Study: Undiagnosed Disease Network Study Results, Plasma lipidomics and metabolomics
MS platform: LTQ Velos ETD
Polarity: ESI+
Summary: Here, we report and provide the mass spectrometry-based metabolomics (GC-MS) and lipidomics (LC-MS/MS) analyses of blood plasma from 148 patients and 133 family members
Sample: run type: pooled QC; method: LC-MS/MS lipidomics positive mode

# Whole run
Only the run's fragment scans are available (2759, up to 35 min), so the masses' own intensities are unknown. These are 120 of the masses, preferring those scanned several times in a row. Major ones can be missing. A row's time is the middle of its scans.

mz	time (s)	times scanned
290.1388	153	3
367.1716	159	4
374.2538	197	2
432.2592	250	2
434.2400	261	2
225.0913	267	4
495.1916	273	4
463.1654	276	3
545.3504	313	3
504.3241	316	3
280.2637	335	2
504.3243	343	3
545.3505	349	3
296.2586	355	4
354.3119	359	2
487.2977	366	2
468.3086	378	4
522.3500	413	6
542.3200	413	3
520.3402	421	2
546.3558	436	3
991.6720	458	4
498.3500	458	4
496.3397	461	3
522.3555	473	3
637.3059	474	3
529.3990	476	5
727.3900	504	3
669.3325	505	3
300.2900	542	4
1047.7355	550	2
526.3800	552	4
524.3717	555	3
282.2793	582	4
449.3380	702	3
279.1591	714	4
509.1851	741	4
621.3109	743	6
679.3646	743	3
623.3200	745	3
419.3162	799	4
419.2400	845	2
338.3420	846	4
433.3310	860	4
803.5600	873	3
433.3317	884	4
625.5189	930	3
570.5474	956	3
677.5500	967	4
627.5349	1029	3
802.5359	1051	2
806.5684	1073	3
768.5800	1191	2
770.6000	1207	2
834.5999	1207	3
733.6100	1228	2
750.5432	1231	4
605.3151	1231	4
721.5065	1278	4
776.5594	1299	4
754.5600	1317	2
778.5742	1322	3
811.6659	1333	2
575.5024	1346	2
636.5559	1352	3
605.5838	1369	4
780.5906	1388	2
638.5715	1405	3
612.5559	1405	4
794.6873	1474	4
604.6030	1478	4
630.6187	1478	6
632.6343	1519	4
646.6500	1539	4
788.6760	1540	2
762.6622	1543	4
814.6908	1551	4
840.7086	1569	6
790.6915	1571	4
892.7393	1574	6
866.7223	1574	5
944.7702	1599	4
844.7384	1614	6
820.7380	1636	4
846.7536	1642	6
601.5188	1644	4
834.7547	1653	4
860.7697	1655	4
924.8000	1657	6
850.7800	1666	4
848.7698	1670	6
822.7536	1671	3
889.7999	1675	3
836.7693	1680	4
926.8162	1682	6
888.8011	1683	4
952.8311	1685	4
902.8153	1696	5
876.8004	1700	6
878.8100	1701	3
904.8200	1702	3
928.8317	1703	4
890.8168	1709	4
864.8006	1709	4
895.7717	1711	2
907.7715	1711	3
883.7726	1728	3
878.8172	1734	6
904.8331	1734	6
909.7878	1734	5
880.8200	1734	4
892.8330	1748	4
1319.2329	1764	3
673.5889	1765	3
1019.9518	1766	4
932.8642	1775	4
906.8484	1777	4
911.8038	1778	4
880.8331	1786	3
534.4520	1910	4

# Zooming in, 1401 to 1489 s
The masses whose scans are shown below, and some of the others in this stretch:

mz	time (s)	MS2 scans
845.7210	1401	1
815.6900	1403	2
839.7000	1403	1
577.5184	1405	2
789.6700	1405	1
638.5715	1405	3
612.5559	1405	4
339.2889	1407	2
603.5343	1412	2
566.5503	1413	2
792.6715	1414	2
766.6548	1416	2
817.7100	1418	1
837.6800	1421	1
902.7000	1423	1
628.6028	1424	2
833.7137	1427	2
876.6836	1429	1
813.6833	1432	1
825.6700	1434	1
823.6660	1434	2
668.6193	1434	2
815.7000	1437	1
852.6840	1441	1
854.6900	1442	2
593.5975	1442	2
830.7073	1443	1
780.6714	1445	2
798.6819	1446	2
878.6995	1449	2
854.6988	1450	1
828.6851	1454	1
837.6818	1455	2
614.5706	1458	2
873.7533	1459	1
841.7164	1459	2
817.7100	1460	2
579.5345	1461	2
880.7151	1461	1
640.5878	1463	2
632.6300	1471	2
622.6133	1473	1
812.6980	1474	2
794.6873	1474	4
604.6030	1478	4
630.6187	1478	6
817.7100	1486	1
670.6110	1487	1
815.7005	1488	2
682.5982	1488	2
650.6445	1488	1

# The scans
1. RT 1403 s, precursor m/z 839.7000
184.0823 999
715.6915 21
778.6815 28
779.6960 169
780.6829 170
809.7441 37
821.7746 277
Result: The ion is C49H96N2O6P+. A better scan would help confirm this.

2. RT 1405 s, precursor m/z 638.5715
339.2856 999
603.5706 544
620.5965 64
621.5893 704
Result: Best ion formula, uncertain: C39H76NO5+. A better scan would help confirm this. Much of the strong signal is not assigned to this ion.

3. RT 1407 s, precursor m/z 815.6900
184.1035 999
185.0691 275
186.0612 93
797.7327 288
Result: Best ion formula, uncertain: C47H94N2O6P+. What was isolated is the M+2 isotope of that ion.

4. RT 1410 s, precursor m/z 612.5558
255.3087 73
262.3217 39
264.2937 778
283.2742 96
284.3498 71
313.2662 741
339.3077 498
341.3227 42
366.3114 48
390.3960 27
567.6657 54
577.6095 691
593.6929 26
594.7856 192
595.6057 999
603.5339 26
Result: The ion is C37H74NO5+. A better scan would help confirm this.

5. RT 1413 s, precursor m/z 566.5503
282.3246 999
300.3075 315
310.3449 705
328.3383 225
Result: Best ion formula, uncertain: C36H72NO3+. A better scan would help confirm this. Much of the strong signal is not assigned to this ion.

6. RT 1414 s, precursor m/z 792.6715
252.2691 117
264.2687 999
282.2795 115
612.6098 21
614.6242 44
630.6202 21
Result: Likely the lipid HexCer 42:2;O2 (C48H91NO8, [M+H-H2O]+).
Fragment ions: 252.2691: C17H34N+ | 264.2687: C18H34N+ | 282.2795: C18H36NO+ | 614.6242: C42H80NO+

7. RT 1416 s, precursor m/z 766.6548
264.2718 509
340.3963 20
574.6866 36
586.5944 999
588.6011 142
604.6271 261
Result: Likely formula C46H89NO8 ([M+H-H2O]+, ion C46H88NO7+). A better scan would help confirm this.
Fragment ions: 586.5944: C40H76NO+

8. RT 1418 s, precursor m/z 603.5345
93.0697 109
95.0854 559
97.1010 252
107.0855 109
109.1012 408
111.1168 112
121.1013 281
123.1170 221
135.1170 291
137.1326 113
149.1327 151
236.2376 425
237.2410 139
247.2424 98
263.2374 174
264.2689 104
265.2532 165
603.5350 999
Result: Likely formula C39H72O5 ([M+H-H2O]+, ion C39H71O4+). Class: Glycerolipids.
Fragment ions: 93.0697: C7H9+ | 95.0854: C7H11+ | 97.1010: C7H13+ | 107.0855: C8H11+ | 109.1012: C8H13+ | 111.1168: C8H15+ | 121.1013: C9H13+ | 123.1170: C9H15+ | 135.1170: C10H15+ | 137.1326: C10H17+ | 149.1327: C11H17+ | 247.2424: C18H31+ | 263.2374: C18H31O+ | 265.2532: C18H33O+ | 603.5350: precursor

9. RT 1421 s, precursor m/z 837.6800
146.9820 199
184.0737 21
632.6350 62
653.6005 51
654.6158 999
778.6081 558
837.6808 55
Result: Likely the lipid SM 42:1;O2 (C47H95N2O6P, [M+Na]+).
Fragment ions: 146.9820: C2H5NaO4P+ | 632.6350: C42H82NO2+ | 778.6081: C44H86NNaO6P+ | 837.6808: precursor

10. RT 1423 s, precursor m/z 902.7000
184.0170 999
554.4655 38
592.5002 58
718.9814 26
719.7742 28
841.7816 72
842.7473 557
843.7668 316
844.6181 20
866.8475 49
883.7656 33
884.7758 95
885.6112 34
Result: Best ion formula, uncertain: C54H97NO7P+. A better scan would help confirm this.

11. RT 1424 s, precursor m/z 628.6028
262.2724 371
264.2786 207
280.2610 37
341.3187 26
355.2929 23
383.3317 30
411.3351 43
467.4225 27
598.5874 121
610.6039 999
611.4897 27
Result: The ion is C42H78NO2+. A better scan would help confirm this. Much of the strong signal is not assigned to this ion.

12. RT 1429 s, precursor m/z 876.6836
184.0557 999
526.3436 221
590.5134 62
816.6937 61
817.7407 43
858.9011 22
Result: Best ion formula, uncertain: C52H95NO7P+. A better scan would help confirm this.

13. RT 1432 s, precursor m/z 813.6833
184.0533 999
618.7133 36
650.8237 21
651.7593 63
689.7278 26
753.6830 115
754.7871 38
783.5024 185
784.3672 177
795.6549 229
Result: Best ion formula, uncertain: C47H94N2O6P+. A better scan would help confirm this.

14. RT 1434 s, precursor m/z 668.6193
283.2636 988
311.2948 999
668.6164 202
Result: Best ion formula, uncertain: C41H82NO5+.
Fragment ions: 283.2636: C18H35O2+ | 311.2948: C20H39O2+ | 668.6164: precursor

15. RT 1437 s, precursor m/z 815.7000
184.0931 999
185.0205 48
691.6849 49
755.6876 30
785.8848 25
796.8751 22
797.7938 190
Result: The ion is C47H96N2O6P+. A better scan would help confirm this.

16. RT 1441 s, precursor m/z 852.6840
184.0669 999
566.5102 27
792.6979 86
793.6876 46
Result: Best ion formula, uncertain: C50H95NO7P+. A better scan would help confirm this. Much of the strong signal is not assigned to this ion.

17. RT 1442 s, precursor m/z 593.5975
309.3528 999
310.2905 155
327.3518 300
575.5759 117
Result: [M+H]+ of C38H76N2O2; a weak lead is CCCCCCCCCCCCCCCCCC(=O)NCCNC(=O)CCCCCCCCCCCCCCCCC or something close to it. A better scan would help confirm this.
Fragment ions: 309.3528: C22H45+

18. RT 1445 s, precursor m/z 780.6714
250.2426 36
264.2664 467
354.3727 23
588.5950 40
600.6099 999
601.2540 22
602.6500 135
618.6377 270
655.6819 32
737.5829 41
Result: Likely the lipid HexCer 41:1;O2 (C47H91NO8, [M+H-H2O]+).
Fragment ions: 600.6099: C41H78NO+

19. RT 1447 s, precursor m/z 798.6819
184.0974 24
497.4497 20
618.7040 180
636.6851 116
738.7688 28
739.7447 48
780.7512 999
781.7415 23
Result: The ion is C47H92NO8+. A better scan would help confirm this. Much of the strong signal is not assigned to this ion.

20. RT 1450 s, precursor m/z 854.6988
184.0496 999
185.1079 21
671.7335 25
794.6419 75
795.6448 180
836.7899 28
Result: Best ion formula, uncertain: C50H97NO7P+. A better scan would help confirm this.
Fragment ions: 794.6419: C47H89NO6P+

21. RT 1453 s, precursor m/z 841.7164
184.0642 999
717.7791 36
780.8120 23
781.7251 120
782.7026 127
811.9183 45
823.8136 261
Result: A weak lead: SM 44:2;O2, C49H97N2O6P, [M+H]+. A better scan would help confirm this.

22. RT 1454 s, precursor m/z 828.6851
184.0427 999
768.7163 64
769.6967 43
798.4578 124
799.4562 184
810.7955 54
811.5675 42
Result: The ion is C48H95NO7P+. A better scan would help confirm this.

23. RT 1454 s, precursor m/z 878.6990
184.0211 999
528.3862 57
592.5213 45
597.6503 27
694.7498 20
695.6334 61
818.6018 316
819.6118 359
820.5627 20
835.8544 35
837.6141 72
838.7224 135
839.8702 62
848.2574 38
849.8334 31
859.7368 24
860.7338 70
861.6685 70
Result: Best ion formula, uncertain: C52H97NO7P+. A better scan would help confirm this. Much of the strong signal is not assigned to this ion.

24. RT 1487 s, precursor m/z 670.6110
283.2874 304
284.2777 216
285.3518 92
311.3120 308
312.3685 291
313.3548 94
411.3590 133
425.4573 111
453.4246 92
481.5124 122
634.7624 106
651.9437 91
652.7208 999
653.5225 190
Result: The ion is C42H81NNaO3+. Another ion of the same compound would help confirm this.

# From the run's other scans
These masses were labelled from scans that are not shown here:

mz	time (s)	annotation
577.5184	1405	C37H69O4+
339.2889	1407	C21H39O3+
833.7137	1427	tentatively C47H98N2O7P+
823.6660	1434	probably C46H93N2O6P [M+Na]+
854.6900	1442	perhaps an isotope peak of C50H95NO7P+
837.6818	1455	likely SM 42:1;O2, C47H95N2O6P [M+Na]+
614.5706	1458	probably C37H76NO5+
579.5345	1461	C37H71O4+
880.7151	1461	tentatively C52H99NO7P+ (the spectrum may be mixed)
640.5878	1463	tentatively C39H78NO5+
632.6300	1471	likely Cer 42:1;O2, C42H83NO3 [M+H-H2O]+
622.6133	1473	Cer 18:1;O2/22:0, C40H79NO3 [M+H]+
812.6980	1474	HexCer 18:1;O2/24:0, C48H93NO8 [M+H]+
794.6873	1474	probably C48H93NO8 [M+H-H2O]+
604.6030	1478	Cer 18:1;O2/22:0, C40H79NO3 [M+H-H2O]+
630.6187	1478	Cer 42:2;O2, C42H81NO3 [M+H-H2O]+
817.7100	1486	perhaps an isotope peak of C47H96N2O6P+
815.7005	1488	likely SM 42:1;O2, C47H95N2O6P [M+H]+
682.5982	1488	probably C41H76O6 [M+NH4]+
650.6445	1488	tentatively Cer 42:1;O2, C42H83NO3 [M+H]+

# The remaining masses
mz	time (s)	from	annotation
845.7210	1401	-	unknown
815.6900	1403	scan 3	perhaps an isotope peak of C47H94N2O6P+
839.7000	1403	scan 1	probably C49H96N2O6P+
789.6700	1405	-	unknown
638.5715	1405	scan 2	tentatively C39H76NO5+ (the spectrum may be mixed)
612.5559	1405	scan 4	probably C37H74NO5+
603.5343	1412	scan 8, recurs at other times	probably C39H72O5 [M+H-H2O]+ (perhaps background, or a peak's tail)
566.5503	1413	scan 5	tentatively C36H72NO3+ (the spectrum may be mixed)
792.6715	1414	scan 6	likely HexCer 42:2;O2, C48H91NO8 [M+H-H2O]+
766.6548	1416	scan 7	probably C46H89NO8 [M+H-H2O]+
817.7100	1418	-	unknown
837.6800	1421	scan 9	likely SM 42:1;O2, C47H95N2O6P [M+Na]+
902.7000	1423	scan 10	tentatively C54H97NO7P+
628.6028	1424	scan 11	probably C42H78NO2+ (the spectrum may be mixed)
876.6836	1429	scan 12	tentatively C52H95NO7P+
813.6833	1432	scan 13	tentatively C47H94N2O6P+
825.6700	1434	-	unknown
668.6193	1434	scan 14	tentatively C41H82NO5+
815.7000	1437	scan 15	probably C47H96N2O6P+
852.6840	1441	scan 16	tentatively C50H95NO7P+ (the spectrum may be mixed)
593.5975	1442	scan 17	tentatively CCCCCCCCCCCCCCCCCC(=O)NCCNC(=O)CCCCCCCCCCCCCCCCC or an isomer, C38H76N2O2 [M+H]+, usually a lab contaminant
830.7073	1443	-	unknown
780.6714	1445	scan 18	likely HexCer 41:1;O2, C47H91NO8 [M+H-H2O]+
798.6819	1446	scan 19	probably C47H92NO8+ (the spectrum may be mixed)
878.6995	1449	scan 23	tentatively C52H97NO7P+ (the spectrum may be mixed)
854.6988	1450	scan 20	tentatively C50H97NO7P+
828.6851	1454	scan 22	probably C48H95NO7P+
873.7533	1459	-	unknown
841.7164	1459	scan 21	tentatively SM 44:2;O2, C49H97N2O6P [M+H]+
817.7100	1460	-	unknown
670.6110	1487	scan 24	probably C42H81NNaO3+